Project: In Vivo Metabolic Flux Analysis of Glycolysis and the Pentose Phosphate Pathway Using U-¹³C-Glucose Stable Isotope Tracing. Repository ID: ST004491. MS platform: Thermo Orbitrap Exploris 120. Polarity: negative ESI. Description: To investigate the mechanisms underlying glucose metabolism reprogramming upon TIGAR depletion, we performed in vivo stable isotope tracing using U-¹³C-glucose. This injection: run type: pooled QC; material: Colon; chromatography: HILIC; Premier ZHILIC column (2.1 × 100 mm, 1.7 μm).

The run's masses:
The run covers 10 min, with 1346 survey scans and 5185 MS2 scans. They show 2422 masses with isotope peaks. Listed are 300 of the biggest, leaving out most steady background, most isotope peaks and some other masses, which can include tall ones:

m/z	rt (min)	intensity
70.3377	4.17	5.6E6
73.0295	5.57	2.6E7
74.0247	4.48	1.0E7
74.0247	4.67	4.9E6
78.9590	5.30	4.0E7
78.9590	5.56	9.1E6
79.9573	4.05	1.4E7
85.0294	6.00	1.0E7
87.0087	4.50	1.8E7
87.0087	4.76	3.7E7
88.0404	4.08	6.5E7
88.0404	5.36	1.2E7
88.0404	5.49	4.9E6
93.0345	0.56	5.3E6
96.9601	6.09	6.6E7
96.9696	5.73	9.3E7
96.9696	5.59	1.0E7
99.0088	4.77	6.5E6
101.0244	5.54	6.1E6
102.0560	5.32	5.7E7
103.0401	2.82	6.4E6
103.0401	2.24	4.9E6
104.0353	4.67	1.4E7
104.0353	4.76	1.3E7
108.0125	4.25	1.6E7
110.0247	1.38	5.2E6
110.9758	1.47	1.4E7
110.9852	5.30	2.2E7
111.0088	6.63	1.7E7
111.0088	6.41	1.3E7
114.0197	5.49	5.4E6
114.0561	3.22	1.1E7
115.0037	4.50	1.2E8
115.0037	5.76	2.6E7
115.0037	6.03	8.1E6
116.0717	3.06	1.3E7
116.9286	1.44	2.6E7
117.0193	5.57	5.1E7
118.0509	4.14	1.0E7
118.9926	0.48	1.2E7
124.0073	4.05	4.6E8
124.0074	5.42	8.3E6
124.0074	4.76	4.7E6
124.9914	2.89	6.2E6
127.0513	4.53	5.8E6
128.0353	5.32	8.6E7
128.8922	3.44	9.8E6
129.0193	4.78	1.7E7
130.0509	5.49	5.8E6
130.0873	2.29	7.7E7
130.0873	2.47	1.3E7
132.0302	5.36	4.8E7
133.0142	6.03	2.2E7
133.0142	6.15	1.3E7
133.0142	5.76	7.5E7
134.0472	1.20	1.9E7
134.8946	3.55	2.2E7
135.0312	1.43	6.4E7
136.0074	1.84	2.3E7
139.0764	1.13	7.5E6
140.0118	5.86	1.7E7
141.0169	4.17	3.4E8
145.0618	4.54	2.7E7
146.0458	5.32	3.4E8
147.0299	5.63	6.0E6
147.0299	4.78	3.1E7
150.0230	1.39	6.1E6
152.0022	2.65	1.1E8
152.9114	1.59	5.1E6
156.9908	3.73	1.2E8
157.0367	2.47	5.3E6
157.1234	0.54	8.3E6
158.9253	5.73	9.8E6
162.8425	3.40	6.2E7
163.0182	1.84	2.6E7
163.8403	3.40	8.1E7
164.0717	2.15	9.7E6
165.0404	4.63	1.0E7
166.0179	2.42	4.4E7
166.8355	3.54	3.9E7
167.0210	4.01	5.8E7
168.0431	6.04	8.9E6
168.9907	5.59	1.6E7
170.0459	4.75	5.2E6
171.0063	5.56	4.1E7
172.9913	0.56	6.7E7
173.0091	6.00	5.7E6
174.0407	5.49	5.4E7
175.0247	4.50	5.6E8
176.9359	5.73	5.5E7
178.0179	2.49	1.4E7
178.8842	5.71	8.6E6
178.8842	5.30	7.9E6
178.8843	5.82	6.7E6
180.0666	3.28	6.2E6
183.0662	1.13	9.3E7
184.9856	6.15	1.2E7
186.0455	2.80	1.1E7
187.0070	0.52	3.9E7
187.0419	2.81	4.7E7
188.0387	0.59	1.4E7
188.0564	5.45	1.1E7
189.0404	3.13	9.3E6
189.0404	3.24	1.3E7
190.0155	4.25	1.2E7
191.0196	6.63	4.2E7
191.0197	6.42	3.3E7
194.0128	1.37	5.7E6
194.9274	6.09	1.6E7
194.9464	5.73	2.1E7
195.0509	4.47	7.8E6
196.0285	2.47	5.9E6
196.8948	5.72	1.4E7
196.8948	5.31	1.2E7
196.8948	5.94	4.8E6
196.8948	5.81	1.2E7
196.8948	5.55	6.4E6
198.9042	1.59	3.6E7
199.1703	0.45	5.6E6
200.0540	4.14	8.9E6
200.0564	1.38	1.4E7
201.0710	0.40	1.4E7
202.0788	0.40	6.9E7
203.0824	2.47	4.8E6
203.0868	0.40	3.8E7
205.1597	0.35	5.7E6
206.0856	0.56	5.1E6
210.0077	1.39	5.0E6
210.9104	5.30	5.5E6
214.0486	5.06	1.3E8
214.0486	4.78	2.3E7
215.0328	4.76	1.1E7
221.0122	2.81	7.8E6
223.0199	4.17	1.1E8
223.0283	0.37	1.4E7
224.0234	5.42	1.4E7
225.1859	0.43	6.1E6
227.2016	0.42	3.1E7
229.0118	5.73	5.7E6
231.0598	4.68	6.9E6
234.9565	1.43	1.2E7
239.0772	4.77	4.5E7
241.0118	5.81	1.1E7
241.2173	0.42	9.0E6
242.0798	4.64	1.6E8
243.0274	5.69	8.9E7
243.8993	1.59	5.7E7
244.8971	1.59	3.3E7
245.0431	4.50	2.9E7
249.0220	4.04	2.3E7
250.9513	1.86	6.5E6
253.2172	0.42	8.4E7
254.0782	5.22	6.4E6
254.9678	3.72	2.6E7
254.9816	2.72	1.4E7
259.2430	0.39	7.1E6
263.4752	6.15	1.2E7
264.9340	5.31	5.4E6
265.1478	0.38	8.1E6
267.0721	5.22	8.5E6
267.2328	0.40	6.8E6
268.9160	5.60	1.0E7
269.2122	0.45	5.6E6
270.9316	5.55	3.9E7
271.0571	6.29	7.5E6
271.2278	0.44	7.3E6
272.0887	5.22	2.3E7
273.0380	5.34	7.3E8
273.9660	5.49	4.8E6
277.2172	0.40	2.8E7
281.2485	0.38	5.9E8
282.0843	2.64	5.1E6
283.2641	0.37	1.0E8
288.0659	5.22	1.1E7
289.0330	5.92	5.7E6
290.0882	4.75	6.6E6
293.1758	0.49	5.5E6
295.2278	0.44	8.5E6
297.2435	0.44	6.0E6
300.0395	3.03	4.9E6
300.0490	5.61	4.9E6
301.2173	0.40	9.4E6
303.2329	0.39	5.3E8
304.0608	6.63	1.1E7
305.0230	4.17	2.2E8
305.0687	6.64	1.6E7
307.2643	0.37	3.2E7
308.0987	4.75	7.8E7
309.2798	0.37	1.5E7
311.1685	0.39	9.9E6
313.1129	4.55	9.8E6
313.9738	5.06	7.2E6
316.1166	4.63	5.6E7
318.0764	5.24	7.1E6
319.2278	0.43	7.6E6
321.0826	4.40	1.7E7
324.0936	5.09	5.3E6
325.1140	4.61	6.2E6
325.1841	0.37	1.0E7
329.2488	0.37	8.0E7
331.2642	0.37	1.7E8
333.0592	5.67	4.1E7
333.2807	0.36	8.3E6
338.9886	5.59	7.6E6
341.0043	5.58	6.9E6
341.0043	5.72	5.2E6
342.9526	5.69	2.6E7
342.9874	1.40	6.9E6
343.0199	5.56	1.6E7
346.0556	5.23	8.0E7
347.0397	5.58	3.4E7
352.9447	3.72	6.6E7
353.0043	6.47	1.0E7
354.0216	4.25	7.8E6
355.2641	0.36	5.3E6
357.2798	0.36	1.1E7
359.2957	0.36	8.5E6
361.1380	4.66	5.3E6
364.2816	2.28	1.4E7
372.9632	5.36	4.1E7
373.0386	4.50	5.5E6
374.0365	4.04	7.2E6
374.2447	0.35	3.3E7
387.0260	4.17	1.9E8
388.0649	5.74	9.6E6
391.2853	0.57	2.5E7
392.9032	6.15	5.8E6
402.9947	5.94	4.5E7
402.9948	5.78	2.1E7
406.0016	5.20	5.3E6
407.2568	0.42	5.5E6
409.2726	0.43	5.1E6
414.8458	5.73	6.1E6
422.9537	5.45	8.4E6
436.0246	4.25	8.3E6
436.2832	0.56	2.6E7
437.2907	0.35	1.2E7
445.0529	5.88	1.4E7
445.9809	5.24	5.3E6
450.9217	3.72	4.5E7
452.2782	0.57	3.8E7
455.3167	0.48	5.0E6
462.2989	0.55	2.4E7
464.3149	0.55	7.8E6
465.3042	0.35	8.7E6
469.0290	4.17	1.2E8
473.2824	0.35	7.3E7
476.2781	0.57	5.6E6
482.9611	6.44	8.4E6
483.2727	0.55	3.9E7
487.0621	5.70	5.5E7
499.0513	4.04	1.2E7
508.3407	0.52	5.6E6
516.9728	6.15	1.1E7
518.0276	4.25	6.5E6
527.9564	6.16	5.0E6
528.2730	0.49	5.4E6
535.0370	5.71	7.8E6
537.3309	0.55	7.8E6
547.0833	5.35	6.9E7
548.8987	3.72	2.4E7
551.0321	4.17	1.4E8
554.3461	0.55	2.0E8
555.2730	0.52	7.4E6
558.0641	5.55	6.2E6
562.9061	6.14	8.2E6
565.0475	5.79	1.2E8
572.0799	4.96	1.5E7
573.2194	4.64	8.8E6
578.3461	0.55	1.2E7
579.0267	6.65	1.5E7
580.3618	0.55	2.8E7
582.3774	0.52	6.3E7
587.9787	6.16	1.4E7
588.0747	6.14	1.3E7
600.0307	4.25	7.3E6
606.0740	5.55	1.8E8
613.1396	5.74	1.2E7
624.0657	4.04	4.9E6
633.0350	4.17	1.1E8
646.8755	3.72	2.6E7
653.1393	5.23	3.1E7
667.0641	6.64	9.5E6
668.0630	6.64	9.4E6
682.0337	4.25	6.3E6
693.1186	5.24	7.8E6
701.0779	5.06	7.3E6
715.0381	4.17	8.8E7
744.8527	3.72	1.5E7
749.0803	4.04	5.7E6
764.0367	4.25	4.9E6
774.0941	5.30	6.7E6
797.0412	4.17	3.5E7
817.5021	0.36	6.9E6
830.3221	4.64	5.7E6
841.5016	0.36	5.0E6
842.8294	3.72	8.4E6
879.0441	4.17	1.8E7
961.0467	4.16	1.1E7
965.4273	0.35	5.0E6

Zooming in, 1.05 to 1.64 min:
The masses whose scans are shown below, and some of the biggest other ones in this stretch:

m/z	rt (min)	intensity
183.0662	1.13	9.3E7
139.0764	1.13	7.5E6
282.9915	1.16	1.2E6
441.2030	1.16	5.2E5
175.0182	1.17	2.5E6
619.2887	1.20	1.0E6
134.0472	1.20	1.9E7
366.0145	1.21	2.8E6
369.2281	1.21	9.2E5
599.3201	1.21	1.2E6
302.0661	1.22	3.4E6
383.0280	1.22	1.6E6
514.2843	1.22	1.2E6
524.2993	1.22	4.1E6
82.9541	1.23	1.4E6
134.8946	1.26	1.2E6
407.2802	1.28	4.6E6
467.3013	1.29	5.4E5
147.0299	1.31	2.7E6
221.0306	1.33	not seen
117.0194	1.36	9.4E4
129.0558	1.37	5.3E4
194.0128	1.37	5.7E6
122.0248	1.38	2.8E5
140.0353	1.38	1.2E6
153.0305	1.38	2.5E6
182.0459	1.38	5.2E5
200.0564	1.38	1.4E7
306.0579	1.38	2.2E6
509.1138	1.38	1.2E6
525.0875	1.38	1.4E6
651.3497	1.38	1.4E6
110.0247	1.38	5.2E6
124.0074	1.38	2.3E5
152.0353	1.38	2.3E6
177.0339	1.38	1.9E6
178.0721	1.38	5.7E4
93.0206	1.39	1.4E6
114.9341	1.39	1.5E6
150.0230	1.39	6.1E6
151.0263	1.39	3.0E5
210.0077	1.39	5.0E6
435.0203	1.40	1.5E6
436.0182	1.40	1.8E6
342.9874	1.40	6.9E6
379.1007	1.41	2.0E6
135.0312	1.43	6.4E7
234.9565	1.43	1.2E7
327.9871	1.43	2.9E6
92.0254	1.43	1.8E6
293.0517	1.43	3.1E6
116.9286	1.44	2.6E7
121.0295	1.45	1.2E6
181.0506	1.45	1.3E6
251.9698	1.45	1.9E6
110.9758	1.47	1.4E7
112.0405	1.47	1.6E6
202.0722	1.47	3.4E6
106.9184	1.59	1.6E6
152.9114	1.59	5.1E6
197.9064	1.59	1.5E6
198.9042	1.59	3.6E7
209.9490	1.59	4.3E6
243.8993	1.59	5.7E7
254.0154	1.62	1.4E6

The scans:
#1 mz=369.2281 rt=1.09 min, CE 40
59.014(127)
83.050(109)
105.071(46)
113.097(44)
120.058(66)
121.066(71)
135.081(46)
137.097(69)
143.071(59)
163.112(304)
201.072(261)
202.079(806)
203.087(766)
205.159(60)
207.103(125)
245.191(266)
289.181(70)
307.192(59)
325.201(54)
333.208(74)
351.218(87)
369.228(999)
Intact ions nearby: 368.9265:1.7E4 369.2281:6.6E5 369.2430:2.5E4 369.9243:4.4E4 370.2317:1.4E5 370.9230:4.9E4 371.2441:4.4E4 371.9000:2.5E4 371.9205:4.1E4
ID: Composition C20H33O6-; not identified further.

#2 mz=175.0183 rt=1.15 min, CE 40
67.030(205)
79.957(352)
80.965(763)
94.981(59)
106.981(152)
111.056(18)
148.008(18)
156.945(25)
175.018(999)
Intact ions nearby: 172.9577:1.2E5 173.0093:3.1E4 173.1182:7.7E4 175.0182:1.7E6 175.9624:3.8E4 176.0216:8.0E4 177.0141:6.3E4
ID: Ion C5H7N2O3S-, likely [M-H]- of C5H8N2O3S; structure open. Estimated probability 1.00.
Possible structures (probability): 2-(1H-imidazol-3-ium-3-yl)ethanesulfonic acid, O=S(=O)(O)CC[n+]1cc[nH]c1 as [M-H]-, p=0.06; O=S(=O)(O)CCn1cccn1 as [M-H]- (in silico), p=0.06; not listed, p=0.88
Annotated peaks: 67.030 = C3H3N2-; 80.965 = HO3S- (loss of C5H6N2); 94.981 = CH3O3S- (loss of C4H4N2); 106.981 = C2H3O3S- (loss of C3H4N2); 175.018 = C5H7N2O3S- (precursor)

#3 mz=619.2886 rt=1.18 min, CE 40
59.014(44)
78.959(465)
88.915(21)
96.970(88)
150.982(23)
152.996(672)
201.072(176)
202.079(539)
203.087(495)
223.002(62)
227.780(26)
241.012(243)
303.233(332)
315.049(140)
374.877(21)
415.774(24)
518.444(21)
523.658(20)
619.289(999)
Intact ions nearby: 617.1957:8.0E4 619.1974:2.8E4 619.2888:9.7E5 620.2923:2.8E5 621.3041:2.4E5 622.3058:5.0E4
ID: [M-H]- of LPI 20:4, C29H49O12P (rule-based lipid annotation). Double-bond position and branching are not determined.
Annotated peaks: 59.014 = C2H3O2-; 78.959 = O3P-; 96.970 = H2O4P-; 152.996 = C3H6O5P-; 223.002 = C6H8O7P-; 241.012 = C6H10O8P-; 303.233 = C20H31O2-; 315.049 = C9H16O10P-; 619.289 = C29H48O12P- (precursor)

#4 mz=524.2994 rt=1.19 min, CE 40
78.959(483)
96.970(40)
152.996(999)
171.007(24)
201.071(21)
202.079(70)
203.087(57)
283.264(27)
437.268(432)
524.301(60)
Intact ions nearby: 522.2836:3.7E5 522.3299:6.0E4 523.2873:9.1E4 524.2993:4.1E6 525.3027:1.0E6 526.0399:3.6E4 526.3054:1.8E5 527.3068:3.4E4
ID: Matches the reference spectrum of LPS 18:0: C24H48NO9P, ion [M-H]-.
Annotated peaks: 78.959 = O3P-; 152.996 = C3H6O5P-; 171.007 = C3H8O6P-; 283.264 = C18H35O2-; 437.268 = C21H42O7P- (loss of C3H5NO2); 524.301 = C24H47NO9P- (precursor)

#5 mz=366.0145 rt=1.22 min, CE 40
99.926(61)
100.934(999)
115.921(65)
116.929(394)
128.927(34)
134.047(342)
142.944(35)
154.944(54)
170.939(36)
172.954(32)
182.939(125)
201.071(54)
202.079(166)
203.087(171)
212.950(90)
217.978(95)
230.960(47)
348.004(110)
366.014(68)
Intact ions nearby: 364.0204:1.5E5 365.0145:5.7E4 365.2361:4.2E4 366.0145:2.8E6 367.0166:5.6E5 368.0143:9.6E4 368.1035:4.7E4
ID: Mass differences fit H2O to 348.004. Fragments with one fitting formula: 134.047 C5H4N5-. Commonly read as 134.047 (deprotonated adenine), though other structures fit.

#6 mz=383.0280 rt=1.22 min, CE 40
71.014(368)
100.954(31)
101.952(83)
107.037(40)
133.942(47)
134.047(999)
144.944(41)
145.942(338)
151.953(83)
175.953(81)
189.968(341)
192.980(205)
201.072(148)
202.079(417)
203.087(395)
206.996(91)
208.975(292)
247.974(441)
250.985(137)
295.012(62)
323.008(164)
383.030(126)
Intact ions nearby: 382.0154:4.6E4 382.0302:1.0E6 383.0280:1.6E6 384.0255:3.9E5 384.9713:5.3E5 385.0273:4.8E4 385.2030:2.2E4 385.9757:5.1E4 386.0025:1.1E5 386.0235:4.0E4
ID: Mass differences fit C2H4O2 to 323.008, C5H8O4 to 250.985. Fragments with one fitting formula: 134.047 C5H4N5-, 71.014 C3H3O2-. Commonly read as 134.047 (deprotonated adenine), though other structures fit.

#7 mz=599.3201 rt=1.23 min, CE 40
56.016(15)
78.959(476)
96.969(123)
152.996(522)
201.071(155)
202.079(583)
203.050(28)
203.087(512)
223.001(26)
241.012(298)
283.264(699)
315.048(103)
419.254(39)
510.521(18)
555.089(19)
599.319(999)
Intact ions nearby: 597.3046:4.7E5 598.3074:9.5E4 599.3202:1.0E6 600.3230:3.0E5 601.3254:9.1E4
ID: lysophosphatidylinositol; LPI 18:0; C27H53O12P; [M-H]-.
Annotated peaks: 78.959 = O3P-; 96.969 = H2O4P-; 152.996 = C3H6O5P-; 241.012 = C6H10O8P-; 283.264 = C18H35O2-; 599.319 = C27H52O12P- (precursor)

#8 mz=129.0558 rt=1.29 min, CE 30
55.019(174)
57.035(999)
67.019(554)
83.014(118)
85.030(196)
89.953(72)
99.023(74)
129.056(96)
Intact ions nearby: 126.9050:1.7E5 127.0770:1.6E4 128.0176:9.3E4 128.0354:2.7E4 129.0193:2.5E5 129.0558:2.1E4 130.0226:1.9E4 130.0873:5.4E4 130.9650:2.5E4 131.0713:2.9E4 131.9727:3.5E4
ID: Composition C6H9O3-; not identified further. Estimated probability 1.00.
Annotated peaks: 55.019 = C3H3O- (loss of C3H6O2); 57.035 = C3H5O- (loss of C3H4O2); 67.019 = C4H3O- (loss of C2H6O2); 83.014 = C4H3O2- (loss of C2H6O); 85.030 = C4H5O2- (loss of C2H4O); 129.056 = C6H9O3- (precursor)

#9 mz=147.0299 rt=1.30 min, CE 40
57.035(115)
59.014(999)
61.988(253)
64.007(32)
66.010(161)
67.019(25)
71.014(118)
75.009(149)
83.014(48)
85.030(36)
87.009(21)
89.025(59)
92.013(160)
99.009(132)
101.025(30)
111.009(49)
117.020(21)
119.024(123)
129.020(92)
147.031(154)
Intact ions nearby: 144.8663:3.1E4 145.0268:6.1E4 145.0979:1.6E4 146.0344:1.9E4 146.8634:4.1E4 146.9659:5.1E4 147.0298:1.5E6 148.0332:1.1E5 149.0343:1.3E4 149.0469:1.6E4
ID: Composition C5H7O5-; not identified further. Estimated probability 0.95.
Annotated peaks: 57.035 = C3H5O- (loss of C2H2O4); 59.014 = C2H3O2- (loss of C3H4O3); 71.014 = C3H3O2- (loss of C2H4O3); 75.009 = C2H3O3- (loss of C3H4O2); 83.014 = C4H3O2- (loss of CH2O2 + H2O); 89.025 = C3H5O3- (loss of C2H2O2); 99.009 = C4H3O3- (loss of CH4O2); 111.009 = C5H3O3- (loss of 2 H2O); 129.020 = C5H5O4- (loss of H2O); 147.031 = C5H7O5- (precursor)

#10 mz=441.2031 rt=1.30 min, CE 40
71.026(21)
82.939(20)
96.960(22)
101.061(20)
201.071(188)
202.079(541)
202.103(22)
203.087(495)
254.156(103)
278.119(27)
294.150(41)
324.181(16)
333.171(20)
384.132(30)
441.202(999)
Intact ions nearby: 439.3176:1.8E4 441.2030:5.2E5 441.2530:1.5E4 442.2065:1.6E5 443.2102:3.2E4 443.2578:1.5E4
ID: Best formula C24H30N2O6 as [M-H]-; not identified further.
Annotated peaks: 254.156 = C17H20NO-; 278.119 = C18H16NO2-; 294.150 = C19H20NO2-; 441.202 = C24H29N2O6- (precursor)

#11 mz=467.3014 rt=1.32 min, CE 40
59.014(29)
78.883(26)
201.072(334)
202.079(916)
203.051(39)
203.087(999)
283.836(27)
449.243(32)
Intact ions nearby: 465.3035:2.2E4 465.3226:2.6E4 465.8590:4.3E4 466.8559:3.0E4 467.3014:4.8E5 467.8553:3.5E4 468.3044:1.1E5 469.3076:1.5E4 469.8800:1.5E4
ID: Ion formula probably C26H43O7-. This ion alone may not settle the call. Estimated probability 0.68.

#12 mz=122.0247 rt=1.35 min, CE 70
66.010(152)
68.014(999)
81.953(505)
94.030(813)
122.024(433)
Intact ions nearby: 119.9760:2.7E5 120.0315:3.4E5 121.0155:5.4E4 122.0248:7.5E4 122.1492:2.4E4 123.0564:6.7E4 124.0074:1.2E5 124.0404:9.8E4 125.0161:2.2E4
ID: Ion C6H4NO2-, likely [M-H]- of C6H5NO2; structure open. Estimated probability 0.88.
Annotated peaks: 68.014 = C3H2NO- (loss of C3H2O); 94.030 = C5H4NO- (loss of CO); 122.024 = C6H4NO2- (precursor)

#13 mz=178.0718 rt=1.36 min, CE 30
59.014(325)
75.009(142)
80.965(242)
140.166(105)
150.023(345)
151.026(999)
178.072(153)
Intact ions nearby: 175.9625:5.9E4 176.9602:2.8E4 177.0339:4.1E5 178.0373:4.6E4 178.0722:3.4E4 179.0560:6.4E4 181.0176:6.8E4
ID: Composition C6H12NO5-; not identified further. Some main peaks are unassigned, so the spectrum may be mixed. The spectrum may be mixed.

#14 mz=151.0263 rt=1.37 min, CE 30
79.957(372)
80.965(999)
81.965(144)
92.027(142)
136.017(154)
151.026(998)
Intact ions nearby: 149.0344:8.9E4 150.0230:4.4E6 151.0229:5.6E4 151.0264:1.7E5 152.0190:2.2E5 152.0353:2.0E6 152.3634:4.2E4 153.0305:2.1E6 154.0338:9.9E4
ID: Ion C4H8NO3S-, likely [M-H]- of C4H9NO3S; structure open. The selected precursor is its M+1 isotope peak. Estimated probability 0.76.

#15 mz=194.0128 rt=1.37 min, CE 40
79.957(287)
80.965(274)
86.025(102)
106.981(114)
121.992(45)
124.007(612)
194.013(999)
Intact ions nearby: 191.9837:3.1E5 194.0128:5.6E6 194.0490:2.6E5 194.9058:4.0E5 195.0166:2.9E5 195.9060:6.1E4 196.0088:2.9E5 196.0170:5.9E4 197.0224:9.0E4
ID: Ion C5H8NO5S-, likely [M-H]- of C5H9NO5S; structure open. Estimated probability 0.93. Class: Organic sulfonic acids and derivatives.
Possible structures for C5H9NO5S [M-H]- (probability): 2-(2-oxopropanoylamino)ethanesulfonic acid, CC(=O)C(=O)NCCS(=O)(=O)O (in silico), p=0.22; not listed, p=0.78
Annotated peaks: 80.965 = HO3S-; 86.025 = C3H4NO2-; 106.981 = C2H3O3S- (loss of C3H5NO2); 121.992 = C2H4NO3S- (loss of C3H4O2); 124.007 = C2H6NO3S- (loss of C3H2O2); 194.013 = C5H8NO5S- (precursor)

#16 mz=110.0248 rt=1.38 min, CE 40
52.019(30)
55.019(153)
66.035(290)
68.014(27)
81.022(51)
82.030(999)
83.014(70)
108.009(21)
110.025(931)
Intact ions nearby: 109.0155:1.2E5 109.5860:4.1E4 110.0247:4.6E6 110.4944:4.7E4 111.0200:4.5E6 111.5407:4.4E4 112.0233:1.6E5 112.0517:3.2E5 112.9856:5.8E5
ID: Composition C5H4NO2-; not identified further. May be an in-source fragment. Estimated probability 1.00.
Annotated peaks: 55.019 = C3H3O- (loss of C2HNO); 66.035 = C4H4N- (loss of CO2); 82.030 = C4H4NO- (loss of CO); 83.014 = C4H3O2- (loss of HCN); 110.025 = C5H4NO2- (precursor)

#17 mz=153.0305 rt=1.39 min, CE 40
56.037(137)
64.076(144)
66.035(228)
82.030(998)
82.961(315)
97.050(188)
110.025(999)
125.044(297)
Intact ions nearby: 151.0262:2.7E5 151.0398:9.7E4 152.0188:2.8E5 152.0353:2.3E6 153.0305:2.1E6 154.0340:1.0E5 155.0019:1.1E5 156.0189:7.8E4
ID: Ion C6H5N2O3-, likely [M-H]- of C6H6N2O3; structure open. Estimated probability 0.78.
Annotated peaks: 66.035 = C4H4N- (loss of C2HNO3); 82.030 = C4H4NO- (loss of C2HNO2); 110.025 = C5H4NO2- (loss of HNCO)

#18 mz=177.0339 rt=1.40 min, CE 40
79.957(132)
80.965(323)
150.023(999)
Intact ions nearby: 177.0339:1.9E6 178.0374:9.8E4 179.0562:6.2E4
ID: Ion formula probably C5H9N2O3S-. Estimated probability 0.60.
Annotated peaks: 80.965 = HO3S- (loss of C5H8N2); 150.023 = C4H8NO3S- (loss of HCN)

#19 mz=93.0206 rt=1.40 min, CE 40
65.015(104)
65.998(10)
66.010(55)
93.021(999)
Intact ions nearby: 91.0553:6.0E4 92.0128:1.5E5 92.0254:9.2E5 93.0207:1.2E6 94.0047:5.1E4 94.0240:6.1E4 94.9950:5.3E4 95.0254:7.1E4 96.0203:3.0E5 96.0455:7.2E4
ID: Ion C3HN4-, likely [M-H]- of C3H2N4; structure open.

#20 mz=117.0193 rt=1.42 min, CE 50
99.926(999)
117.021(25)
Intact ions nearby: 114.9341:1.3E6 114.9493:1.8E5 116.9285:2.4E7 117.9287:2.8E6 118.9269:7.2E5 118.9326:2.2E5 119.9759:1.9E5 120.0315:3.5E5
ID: Composition C4H5O4-; not identified further. The spectrum may be mixed.

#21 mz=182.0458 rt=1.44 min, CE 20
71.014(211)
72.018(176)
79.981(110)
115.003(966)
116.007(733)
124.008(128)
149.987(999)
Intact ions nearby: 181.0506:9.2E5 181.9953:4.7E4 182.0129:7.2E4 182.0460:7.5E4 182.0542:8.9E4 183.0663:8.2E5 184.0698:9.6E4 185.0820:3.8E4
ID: Comes out with scan 12, and the two masses fit one molecule, C6H5NO2, as [M-H]- there and [M+CH3COO]- here. From this scan alone: Fragments with one fitting formula: 115.003 C4H3O4-, 71.014 C3H3O2-. The spectrum may be mixed.

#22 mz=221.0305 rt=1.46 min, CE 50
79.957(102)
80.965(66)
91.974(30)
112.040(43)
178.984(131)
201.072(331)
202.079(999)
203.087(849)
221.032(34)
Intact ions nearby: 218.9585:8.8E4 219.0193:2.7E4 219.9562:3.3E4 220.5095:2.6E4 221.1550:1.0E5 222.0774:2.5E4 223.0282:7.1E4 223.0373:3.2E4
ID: Ion formula probably C7H9O8-. This ion alone may not settle the call. Some main peaks are unassigned, so the spectrum may be mixed.

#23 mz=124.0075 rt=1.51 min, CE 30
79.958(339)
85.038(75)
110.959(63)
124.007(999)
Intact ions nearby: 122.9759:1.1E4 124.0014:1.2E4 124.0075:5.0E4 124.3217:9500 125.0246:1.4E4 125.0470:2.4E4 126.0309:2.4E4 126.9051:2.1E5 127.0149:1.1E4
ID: Ion C2H6NO3S-, likely [M-H]- of C2H7NO3S; structure open. Estimated probability 0.76.
Possible structures for C2H7NO3S [M-H]- (probability): Taurine, NCCS(=O)(=O)O, p=0.48; not listed, p=0.52

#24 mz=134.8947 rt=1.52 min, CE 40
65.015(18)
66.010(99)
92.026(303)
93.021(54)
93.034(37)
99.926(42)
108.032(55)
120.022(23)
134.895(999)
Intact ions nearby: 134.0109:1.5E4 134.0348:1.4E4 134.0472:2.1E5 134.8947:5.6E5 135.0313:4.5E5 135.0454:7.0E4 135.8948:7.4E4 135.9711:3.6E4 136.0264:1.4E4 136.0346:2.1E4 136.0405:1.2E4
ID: No confident match or formula. The spectrum may be mixed.

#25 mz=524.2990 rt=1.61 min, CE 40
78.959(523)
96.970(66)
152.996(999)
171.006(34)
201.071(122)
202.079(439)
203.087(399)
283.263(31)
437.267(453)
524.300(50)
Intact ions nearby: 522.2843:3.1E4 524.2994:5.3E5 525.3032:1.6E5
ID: Likely the lipid LPS 18:0 (C24H48NO9P, [M-H]-). Estimated probability 0.80.
Annotated peaks: 78.959 = O3P-; 96.970 = H2O4P-; 152.996 = C3H6O5P-; 437.267 = C21H42O7P- (loss of C3H5NO2); 524.300 = C24H47NO9P- (precursor)

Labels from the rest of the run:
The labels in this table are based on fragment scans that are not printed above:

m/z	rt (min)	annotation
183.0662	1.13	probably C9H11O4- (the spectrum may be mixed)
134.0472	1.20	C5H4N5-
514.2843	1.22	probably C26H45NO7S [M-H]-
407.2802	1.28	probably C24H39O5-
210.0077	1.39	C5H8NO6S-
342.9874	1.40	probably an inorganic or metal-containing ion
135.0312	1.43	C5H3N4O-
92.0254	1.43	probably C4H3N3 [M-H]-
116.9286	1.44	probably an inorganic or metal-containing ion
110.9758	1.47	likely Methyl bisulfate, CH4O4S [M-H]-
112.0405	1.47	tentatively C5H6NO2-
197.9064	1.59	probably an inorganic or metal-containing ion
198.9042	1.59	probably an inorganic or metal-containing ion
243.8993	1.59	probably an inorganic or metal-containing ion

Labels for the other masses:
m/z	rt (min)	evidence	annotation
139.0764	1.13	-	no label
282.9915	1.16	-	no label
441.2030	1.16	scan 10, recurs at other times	probably C24H30N2O6 [M-H]- (perhaps background, or a peak's tail)
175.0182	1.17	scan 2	probably C5H8N2O3S [M-H]-
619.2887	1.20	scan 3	LPI 20:4, C29H49O12P [M-H]-
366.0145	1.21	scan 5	no label
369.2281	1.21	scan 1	probably C20H33O6-
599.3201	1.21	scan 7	LPI 18:0, C27H53O12P [M-H]-
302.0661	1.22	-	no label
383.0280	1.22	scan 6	no label
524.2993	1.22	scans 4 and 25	putatively LPS 18:0, C24H48NO9P [M-H]-
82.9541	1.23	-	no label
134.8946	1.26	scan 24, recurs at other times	no label (perhaps background, or a peak's tail)
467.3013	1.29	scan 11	tentatively C26H43O7-
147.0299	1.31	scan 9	C5H7O5-
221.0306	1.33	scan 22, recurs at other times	tentatively C7H9O8- (the spectrum may be mixed) (not in the survey scan, so doubtful) (perhaps background, or a peak's tail)
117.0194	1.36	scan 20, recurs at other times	probably C4H5O4- (the spectrum may be mixed) (perhaps background, or a peak's tail)
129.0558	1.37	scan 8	C6H9O3-
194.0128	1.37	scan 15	probably C5H9NO5S [M-H]-
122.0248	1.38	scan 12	probably C6H5NO2 [M-H]-
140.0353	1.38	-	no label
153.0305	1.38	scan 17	probably C6H6N2O3 [M-H]-
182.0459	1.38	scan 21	no label
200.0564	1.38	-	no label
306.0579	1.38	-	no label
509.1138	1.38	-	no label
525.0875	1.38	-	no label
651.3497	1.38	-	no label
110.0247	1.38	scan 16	C5H4NO2-
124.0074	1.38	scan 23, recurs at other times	probably C2H7NO3S [M-H]- (perhaps background, or a peak's tail)
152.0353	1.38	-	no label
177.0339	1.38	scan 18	tentatively C5H9N2O3S-
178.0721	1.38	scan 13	probably C6H12NO5- (the spectrum may be mixed)
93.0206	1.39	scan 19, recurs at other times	probably C3H2N4 [M-H]- (perhaps background, or a peak's tail)
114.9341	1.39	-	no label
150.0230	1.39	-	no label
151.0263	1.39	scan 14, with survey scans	probably an isotope peak of 150.0230
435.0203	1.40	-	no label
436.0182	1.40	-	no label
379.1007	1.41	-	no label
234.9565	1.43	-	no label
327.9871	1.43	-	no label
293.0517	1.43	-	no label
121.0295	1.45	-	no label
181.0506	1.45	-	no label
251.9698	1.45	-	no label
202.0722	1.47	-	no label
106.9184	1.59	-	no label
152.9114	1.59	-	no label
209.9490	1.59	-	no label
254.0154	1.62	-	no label